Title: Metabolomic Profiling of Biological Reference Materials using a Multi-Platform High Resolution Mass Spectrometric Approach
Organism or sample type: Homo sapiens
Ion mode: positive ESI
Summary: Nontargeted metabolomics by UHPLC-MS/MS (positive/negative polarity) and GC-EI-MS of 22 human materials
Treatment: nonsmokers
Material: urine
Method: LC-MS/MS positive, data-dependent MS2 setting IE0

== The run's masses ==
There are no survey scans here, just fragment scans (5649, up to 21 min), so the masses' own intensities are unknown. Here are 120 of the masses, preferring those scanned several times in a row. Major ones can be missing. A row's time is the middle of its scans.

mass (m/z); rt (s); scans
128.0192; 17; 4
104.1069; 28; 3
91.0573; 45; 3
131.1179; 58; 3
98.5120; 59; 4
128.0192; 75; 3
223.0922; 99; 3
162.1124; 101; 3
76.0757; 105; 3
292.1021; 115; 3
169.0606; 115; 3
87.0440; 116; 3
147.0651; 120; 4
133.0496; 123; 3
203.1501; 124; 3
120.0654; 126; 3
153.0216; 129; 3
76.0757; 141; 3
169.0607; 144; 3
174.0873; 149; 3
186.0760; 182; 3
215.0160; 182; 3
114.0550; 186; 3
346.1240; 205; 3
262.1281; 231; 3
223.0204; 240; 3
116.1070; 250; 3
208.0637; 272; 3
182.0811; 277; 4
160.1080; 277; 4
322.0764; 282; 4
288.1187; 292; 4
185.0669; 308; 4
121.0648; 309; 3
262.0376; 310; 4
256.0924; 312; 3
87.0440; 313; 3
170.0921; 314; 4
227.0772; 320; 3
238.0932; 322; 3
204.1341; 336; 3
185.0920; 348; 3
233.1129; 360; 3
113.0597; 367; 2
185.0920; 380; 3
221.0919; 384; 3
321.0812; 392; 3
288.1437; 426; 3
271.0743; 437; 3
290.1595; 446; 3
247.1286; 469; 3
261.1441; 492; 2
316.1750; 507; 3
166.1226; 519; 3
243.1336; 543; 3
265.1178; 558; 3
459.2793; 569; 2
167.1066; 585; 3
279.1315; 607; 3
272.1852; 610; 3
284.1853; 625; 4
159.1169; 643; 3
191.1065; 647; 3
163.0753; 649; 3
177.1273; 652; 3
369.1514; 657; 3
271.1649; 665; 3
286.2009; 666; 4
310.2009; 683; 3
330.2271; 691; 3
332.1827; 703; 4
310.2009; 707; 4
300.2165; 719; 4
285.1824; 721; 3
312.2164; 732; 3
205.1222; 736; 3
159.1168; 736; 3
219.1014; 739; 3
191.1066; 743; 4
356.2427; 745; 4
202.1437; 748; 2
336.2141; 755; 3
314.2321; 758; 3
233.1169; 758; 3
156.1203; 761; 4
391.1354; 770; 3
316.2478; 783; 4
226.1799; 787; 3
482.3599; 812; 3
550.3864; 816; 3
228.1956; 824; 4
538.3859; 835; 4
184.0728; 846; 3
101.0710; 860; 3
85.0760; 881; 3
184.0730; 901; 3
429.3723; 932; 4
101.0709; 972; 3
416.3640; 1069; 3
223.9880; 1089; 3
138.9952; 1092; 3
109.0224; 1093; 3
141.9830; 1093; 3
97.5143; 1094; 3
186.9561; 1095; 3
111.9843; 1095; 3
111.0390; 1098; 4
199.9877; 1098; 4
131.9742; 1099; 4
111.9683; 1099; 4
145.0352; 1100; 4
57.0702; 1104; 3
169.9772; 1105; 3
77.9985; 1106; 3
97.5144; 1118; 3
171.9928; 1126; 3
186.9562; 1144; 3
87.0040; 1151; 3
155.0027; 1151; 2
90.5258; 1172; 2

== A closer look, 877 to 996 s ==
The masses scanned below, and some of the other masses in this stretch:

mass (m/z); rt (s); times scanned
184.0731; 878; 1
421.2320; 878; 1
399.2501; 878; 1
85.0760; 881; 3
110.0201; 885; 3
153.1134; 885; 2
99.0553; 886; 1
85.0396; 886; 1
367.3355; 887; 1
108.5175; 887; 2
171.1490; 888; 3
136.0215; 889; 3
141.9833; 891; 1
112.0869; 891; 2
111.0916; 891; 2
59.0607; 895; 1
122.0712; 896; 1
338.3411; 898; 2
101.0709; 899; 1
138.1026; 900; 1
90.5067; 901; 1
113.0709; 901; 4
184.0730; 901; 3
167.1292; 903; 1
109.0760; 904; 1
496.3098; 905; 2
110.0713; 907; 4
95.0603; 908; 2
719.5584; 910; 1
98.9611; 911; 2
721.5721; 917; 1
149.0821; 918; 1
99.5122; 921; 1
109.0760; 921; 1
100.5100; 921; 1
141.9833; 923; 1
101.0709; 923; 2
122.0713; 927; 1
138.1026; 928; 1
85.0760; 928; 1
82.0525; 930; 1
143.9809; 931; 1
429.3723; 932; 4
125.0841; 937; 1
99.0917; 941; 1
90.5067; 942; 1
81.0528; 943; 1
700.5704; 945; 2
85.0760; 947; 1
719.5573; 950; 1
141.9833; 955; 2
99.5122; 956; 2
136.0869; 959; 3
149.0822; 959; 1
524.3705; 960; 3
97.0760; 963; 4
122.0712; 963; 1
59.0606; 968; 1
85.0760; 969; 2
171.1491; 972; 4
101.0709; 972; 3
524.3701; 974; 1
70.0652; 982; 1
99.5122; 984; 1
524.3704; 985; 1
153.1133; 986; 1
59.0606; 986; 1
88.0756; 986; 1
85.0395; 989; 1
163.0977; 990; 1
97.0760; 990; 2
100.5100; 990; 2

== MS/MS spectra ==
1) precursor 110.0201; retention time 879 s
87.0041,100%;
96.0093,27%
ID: Reads as inorganic or metal-containing ion. (p = 0.92)

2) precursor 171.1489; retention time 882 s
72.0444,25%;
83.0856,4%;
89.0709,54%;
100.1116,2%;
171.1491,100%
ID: C9H19N2O+; most likely C9H18N2O as [M+H]+. No structure assigned. (p = 0.89).
Possible structures for C9H18N2O [M+H]+ (probability): 3-Cyclohexyl-1,1-dimethylurea, CN(C)C(=O)NC1CCCCC1, p=0.28; something else, p=0.72
Fragment ions: 72.0444: C3H6NO+ loss of C6H13N; 83.0856: C6H11+ loss of C3H8N2O; 89.0709: C3H9N2O+ loss of C6H10; 100.1116: C6H14N+ loss of C3H5NO; 171.1491: C9H19N2O+ (precursor)

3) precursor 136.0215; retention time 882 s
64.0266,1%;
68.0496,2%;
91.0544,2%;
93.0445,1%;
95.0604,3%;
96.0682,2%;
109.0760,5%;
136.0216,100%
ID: Tentative composition C7H6NS+.

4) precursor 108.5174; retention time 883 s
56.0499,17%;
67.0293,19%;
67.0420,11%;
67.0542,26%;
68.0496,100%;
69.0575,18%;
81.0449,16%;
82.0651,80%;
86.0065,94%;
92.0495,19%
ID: No annotation.

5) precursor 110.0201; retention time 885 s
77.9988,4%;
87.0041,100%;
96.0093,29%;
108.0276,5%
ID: Reads as inorganic or metal-containing ion. (p = 0.92)

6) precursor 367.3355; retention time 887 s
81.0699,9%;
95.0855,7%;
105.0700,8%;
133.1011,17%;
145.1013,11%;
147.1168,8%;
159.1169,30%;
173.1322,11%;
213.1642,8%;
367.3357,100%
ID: Likely 4beta-hydroxy-cholesterol (LMST01010014), CC(C)CCCC(C)C1CCC2C3CC=C4C(O)C(O)CCC4(C)C3CCC12C or a close isomer (C27H46O2, [M+H-2H2O]+). (p = 0.82). Likely class: Steroids and steroid derivatives.
Possible structures for C27H46O2 [M+H-2H2O]+ (probability): 4beta-hydroxy-cholesterol (LMST01010014), CC(C)CCCC(C)C1CCC2C3CC=C4C(O)C(O)CCC4(C)C3CCC12C, p=0.20; 7alpha-Hydroxycholesterol, CC(C)CCCC(C)C1CCC2C3C(O)C=C4CC(O)CCC4(C)C3CCC12C, p=0.15; CC(C)CCCC(C)C1CCC2C1(C)CCC1C3(C)CCC(O)CC3=CCC12O, p=0.13; CC(C)CCCC(C)C1CCC2C3C=CC4(O)CC(O)CCC4(C)C3CCC12C, p=0.08; CC(C)CCCC(C)C1CCC2C3CC=C4CC(O)CCC4(C)C3C(O)CC12C, p=0.08; something else, p=0.36
Fragment ions: 81.0699: C6H9+; 95.0855: C7H11+; 105.0700: C8H9+; 133.1011: C10H13+; 145.1013: C11H13+; 147.1168: C11H15+; 159.1169: C12H15+; 173.1322: C13H17+; 213.1642: C16H21+; 367.3357: C27H43+ (precursor)

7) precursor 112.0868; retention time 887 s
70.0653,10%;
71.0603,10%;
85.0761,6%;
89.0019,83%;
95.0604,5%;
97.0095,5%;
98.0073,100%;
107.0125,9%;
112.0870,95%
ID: C5H10N3+; most likely C5H9N3 as [M+H]+. No structure assigned. Some main peaks are unassigned, so the spectrum may be mixed.

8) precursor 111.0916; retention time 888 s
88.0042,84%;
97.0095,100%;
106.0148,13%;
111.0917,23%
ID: The ion is C6H11N2+. A better scan would help confirm this. Some main peaks are unassigned, so the spectrum may be mixed.

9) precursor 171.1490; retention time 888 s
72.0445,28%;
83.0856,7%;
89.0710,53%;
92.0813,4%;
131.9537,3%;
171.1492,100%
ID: [M+H]+ of C9H18N2O; a weak lead is 3-Cyclohexyl-1,1-dimethylurea, CN(C)C(=O)NC1CCCCC1 or something close to it. (p = 0.58).
Possible structures for C9H18N2O [M+H]+ (probability): 3-Cyclohexyl-1,1-dimethylurea, CN(C)C(=O)NC1CCCCC1, p=0.33; something else, p=0.67
Fragment ions: 72.0445: C3H6NO+ loss of C6H13N; 83.0856: C6H11+ loss of C3H8N2O; 89.0710: C3H9N2O+ loss of C6H10; 171.1492: C9H19N2O+ (precursor)

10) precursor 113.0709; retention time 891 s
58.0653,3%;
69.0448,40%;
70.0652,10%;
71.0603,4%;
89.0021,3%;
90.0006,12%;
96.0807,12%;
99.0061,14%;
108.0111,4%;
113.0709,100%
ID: C5H9N2O+; most likely C5H8N2O as [M+H]+. No structure assigned. (p = 0.88).
Possible structures for C5H8N2O [M+H]+ (probability): OCCn1ccnc1, p=0.45; something else, p=0.55
Fragment ions: 58.0653: C3H8N+ loss of C2HNO; 69.0448: C3H5N2+ loss of C2H4O; 70.0652: C4H8N+ loss of HNCO; 71.0603: C3H7N2+ loss of C2H2O; 113.0709: C5H9N2O+ (precursor)

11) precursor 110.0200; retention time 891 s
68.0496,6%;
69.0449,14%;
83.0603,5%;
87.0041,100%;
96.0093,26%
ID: Reads as inorganic or metal-containing ion. A better scan would help confirm this. (p = 0.90)

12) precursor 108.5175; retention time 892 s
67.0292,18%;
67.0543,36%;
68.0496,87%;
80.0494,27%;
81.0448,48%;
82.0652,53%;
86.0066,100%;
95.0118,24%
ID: Unassigned.

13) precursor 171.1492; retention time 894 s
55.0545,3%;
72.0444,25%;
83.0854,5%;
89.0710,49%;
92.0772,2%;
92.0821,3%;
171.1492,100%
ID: C9H19N2O+; most likely C9H18N2O as [M+H]+. No structure assigned. (p = 0.90).
Possible structures for C9H18N2O [M+H]+ (probability): 3-Cyclohexyl-1,1-dimethylurea, CN(C)C(=O)NC1CCCCC1, p=0.28; something else, p=0.72
Fragment ions: 55.0545: C4H7+; 72.0444: C3H6NO+ loss of C6H13N; 83.0854: C6H11+ loss of C3H8N2O; 89.0710: C3H9N2O+ loss of C6H10; 171.1492: C9H19N2O+ (precursor)

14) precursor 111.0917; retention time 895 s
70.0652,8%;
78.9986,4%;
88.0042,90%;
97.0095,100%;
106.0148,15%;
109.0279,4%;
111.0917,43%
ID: The ion is C6H11N2+. A better scan would help confirm this. Some main peaks are unassigned, so the spectrum may be mixed.

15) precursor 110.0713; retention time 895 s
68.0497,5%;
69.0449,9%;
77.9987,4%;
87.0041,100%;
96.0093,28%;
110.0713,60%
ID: Tentative composition C5H8N3+. A better scan would help confirm this. Some main peaks are unassigned, so the spectrum may be mixed.

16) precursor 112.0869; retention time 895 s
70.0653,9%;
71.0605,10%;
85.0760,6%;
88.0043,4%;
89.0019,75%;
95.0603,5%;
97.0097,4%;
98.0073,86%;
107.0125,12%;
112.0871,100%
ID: C5H10N3+; most likely C5H9N3 as [M+H]+. No structure assigned. Some main peaks are unassigned, so the spectrum may be mixed.

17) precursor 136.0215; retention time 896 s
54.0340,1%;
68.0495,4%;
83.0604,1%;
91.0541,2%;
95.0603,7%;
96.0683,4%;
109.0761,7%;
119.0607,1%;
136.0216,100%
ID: Tentative composition C7H6NS+. A better scan would help confirm this.

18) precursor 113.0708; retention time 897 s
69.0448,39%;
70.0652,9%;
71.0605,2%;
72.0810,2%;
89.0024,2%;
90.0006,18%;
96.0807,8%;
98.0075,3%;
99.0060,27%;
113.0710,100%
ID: C5H9N2O+; most likely C5H8N2O as [M+H]+. No structure assigned.

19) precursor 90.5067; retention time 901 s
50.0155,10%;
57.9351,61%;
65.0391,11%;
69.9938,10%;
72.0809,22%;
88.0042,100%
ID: No annotation.

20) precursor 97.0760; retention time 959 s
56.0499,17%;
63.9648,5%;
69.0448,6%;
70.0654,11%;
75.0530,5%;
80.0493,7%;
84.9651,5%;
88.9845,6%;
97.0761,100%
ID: The ion is C5H9N2+. (p = 1.00).
Fragment ions: 56.0499: C3H6N+ loss of C2H3N; 69.0448: C3H5N2+ loss of C2H4; 70.0654: C4H8N+ loss of HCN; 80.0493: C5H6N+ loss of NH3; 97.0761: C5H9N2+ (precursor)

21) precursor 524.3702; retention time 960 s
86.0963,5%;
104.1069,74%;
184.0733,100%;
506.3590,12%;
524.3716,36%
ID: Lipid: LPC 18:0 (C26H54NO7P, [M+H]+). The spectrum gives chain length, not branching or attachment site.
Fragment ions: 86.0963: C5H12N+; 104.1069: C5H14NO+; 184.0733: C5H15NO4P+; 506.3590: C26H53NO6P+ loss of H2O; 524.3716: C26H55NO7P+ (precursor)

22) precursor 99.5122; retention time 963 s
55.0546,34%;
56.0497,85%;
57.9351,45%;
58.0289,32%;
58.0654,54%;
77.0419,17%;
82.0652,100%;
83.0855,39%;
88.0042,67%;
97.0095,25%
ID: Not annotated.

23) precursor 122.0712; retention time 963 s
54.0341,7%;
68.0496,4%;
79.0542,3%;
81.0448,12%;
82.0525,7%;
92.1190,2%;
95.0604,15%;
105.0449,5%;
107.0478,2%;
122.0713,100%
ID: The ion is C6H8N3+. (p = 1.00).
Fragment ions: 54.0341: C3H4N+ loss of C3H4N2; 68.0496: C4H6N+ loss of C2H2N2; 81.0448: C4H5N2+ loss of C2H3N; 95.0604: C5H7N2+ loss of HCN; 105.0449: C6H5N2+ loss of NH3; 107.0478: C5H5N3+•; 122.0713: C6H8N3+ (precursor)

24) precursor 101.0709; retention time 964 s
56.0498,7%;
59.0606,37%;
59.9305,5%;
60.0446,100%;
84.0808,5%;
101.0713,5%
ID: The ion is C4H9N2O+. (p = 1.00).
Fragment ions: 56.0498: C3H6N+ loss of CH3NO; 59.0606: C2H7N2+ loss of C2H2O; 60.0446: C2H6NO+ loss of C2H3N; 101.0713: C4H9N2O+ (precursor)

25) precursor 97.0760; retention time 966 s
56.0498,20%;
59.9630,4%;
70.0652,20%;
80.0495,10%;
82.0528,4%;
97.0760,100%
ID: The ion is C5H9N2+. (p = 1.00).
Fragment ions: 56.0498: C3H6N+ loss of C2H3N; 70.0652: C4H8N+ loss of HCN; 80.0495: C5H6N+ loss of NH3; 97.0760: C5H9N2+ (precursor)

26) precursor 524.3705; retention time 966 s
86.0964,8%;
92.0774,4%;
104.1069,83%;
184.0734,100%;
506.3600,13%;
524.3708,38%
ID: LPC 18:0, C26H54NO7P, [M+H]+; lysophosphatidylcholine by its class-specific fragments.
Fragment ions: 86.0964: C5H12N+; 104.1069: C5H14NO+; 184.0734: C5H15NO4P+; 506.3600: C26H53NO6P+ loss of H2O; 524.3708: C26H55NO7P+ (precursor)

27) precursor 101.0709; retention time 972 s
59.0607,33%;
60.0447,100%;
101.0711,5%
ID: The ion is C4H9N2O+. (p = 1.00).
Fragment ions: 59.0607: C2H7N2+ loss of C2H2O; 60.0447: C2H6NO+ loss of C2H3N; 101.0711: C4H9N2O+ (precursor)

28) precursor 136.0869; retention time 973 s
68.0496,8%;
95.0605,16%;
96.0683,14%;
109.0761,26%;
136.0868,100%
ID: The ion is C7H10N3+. (p = 1.00).
Fragment ions: 68.0496: C4H6N+ loss of C3H4N2; 95.0605: C5H7N2+ loss of C2H3N; 109.0761: C6H9N2+ loss of HCN; 136.0868: C7H10N3+ (precursor)

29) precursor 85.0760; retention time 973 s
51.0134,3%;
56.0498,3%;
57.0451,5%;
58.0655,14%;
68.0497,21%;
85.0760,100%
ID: C4H9N2+; most likely C4H8N2 as [M+H]+. No structure assigned. (p = 0.70).
Possible structures for C4H8N2 [M+H]+ (probability): 4-aminobutanenitrile, N#CCCCN, p=0.11; 2-methylpropane-1,3-diimine, CC(C=N)C=N, p=0.04; something else, p=0.85
Fragment ions: 56.0498: C3H6N+ loss of CH3N; 57.0451: C2H5N2+ loss of C2H4; 58.0655: C3H8N+ loss of HCN; 68.0497: C4H6N+ loss of NH3; 85.0760: C4H9N2+ (precursor)

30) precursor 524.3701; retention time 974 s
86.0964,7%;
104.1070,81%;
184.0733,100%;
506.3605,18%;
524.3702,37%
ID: Lipid: LPC 18:0 (C26H54NO7P, [M+H]+). Branching and the place of the chain on the backbone are not determined.
Fragment ions: 86.0964: C5H12N+; 104.1070: C5H14NO+; 184.0733: C5H15NO4P+; 506.3605: C26H53NO6P+ loss of H2O; 524.3702: C26H55NO7P+ (precursor)

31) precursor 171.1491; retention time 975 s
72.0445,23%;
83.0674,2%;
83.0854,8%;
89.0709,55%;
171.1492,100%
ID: C9H19N2O+; most likely C9H18N2O as [M+H]+. No structure assigned. (p = 0.90).
Possible structures for C9H18N2O [M+H]+ (probability): 3-Cyclohexyl-1,1-dimethylurea, CN(C)C(=O)NC1CCCCC1, p=0.28; something else, p=0.72
Fragment ions: 72.0445: C3H6NO+ loss of C6H13N; 83.0854: C6H11+ loss of C3H8N2O; 89.0709: C3H9N2O+ loss of C6H10; 171.1492: C9H19N2O+ (precursor)

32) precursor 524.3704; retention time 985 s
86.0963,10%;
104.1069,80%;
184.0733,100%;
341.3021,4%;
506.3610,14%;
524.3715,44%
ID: Level 3: LPC 18:0 | C26H54NO7P | [M+H]+. Branching and the place of the chain on the backbone are not determined.
Fragment ions: 86.0963: C5H12N+; 104.1069: C5H14NO+; 184.0733: C5H15NO4P+; 506.3610: C26H53NO6P+ loss of H2O; 524.3715: C26H55NO7P+ (precursor)

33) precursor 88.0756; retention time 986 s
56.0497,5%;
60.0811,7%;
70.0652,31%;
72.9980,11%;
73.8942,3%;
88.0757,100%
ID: C4H10NO+; most likely C4H9NO as [M+H]+. No structure assigned. (p = 0.98).
Possible structures for C4H9NO [M+H]+ (probability): 2-(1-Aziridinyl)ethanol, OCCN1CC1, p=0.33; 1-(methylamino)prop-2-en-1-ol, C=CC(O)NC, p=0.11; 2-ethylaziridin-2-ol, CCC1(O)CN1, p=0.07; something else, p=0.49
Fragment ions: 56.0497: C3H6N+ loss of CH4O; 60.0811: C3H10N+ loss of CO; 70.0652: C4H8N+ loss of H2O; 88.0757: C4H10NO+ (precursor)

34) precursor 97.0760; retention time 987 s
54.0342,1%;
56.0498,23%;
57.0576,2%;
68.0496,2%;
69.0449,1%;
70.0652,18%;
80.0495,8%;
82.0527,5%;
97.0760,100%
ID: The ion is C5H9N2+. (p = 1.00).
Fragment ions: 54.0342: C3H4N+ loss of C2H5N; 56.0498: C3H6N+ loss of C2H3N; 68.0496: C4H6N+ loss of CH3N; 69.0449: C3H5N2+ loss of C2H4; 70.0652: C4H8N+ loss of HCN; 80.0495: C5H6N+ loss of NH3; 97.0760: C5H9N2+ (precursor)

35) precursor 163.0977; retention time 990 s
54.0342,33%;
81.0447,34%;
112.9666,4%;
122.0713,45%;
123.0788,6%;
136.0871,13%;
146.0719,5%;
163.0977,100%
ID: The ion is C8H11N4+. (p = 1.00).
Fragment ions: 54.0342: C3H4N+; 81.0447: C4H5N2+ loss of C4H6N2; 122.0713: C6H8N3+ loss of C2H3N; 123.0788: C6H9N3+•; 136.0871: C7H10N3+ loss of HCN; 146.0719: C8H8N3+ loss of NH3; 163.0977: C8H11N4+ (precursor)

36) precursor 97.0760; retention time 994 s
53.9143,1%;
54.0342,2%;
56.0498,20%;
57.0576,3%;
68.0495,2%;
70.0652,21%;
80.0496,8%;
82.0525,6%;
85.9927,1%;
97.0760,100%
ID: The ion is C5H9N2+. (p = 1.00).
Fragment ions: 54.0342: C3H4N+ loss of C2H5N; 56.0498: C3H6N+ loss of C2H3N; 68.0495: C4H6N+ loss of CH3N; 70.0652: C4H8N+ loss of HCN; 80.0496: C5H6N+ loss of NH3; 97.0760: C5H9N2+ (precursor)

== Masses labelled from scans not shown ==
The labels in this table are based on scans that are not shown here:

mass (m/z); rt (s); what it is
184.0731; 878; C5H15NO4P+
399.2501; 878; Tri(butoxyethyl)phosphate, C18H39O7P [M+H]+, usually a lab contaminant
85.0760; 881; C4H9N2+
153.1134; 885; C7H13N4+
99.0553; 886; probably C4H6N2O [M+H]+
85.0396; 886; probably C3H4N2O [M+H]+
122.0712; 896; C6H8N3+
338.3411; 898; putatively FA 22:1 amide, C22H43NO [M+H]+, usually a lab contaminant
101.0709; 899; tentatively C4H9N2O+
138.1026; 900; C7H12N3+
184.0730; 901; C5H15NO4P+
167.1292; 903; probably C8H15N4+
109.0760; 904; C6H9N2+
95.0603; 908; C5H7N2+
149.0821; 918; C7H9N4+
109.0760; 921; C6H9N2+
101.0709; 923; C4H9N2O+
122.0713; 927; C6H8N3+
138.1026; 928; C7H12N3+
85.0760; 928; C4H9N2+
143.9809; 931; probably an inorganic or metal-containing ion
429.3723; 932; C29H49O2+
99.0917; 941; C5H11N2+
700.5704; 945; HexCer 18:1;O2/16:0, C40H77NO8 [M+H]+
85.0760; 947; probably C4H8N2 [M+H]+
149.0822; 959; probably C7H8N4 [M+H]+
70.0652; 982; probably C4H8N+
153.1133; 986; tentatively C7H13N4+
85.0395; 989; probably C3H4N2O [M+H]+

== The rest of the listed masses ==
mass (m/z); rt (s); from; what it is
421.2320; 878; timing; probably [M+Na]+ of the molecule that gives 399.2501 (Tri(butoxyethyl)phosphate), usually a lab contaminant
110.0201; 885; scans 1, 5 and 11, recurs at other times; probably an inorganic or metal-containing ion (perhaps background, or a peak's tail)
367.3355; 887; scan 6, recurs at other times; likely 4beta-hydroxy-cholesterol (LMST01010014) or an isomer, C27H46O2 [M+H-2H2O]+ (perhaps background, or a peak's tail)
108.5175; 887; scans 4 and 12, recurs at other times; unknown (perhaps background, or a peak's tail)
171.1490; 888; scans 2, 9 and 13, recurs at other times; tentatively 3-Cyclohexyl-1,1-dimethylurea or an isomer, C9H18N2O [M+H]+ (perhaps background, or a peak's tail)
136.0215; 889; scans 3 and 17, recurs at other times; tentatively C7H6NS+ (perhaps background, or a peak's tail)
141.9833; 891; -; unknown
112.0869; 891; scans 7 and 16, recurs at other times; probably C5H9N3 [M+H]+ (the spectrum may be mixed) (perhaps background, or a peak's tail)
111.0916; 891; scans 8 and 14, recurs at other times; probably C6H11N2+ (the spectrum may be mixed) (perhaps background, or a peak's tail)
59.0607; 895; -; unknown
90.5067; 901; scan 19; unknown
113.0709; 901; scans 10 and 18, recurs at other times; probably C5H8N2O [M+H]+ (perhaps background, or a peak's tail)
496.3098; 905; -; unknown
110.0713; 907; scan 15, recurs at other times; tentatively C5H8N3+ (the spectrum may be mixed) (perhaps background, or a peak's tail)
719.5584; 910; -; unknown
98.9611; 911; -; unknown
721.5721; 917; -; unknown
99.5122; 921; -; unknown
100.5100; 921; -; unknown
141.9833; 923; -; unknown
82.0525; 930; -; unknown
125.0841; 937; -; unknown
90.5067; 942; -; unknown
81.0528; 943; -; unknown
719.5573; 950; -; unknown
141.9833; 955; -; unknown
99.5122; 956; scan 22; unknown
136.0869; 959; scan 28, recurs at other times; C7H10N3+ (perhaps background, or a peak's tail)
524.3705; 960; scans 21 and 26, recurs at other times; LPC 18:0, C26H54NO7P [M+H]+ (perhaps background, or a peak's tail)
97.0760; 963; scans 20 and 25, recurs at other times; C5H9N2+ (perhaps background, or a peak's tail)
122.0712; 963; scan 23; C6H8N3+
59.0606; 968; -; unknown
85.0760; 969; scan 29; probably C4H8N2 [M+H]+
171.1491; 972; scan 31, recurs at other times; probably C9H18N2O [M+H]+ (perhaps background, or a peak's tail)
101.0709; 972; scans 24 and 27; C4H9N2O+
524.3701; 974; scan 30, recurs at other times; LPC 18:0, C26H54NO7P [M+H]+ (perhaps background, or a peak's tail)
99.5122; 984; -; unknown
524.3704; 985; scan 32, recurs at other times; LPC 18:0, C26H54NO7P [M+H]+ (perhaps background, or a peak's tail)
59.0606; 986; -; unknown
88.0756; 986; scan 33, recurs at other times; probably C4H9NO [M+H]+ (perhaps background, or a peak's tail)
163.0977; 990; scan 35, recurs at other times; C8H11N4+ (perhaps background, or a peak's tail)
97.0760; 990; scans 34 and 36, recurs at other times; C5H9N2+ (perhaps background, or a peak's tail)
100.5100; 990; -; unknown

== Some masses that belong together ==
- At 878 s, 2 masses probably come from one molecule, Tri(butoxyethyl)phosphate (C18H39O7P), usually a lab contaminant: 399.2501 [M+H]+ and 421.2320 [M+Na]+.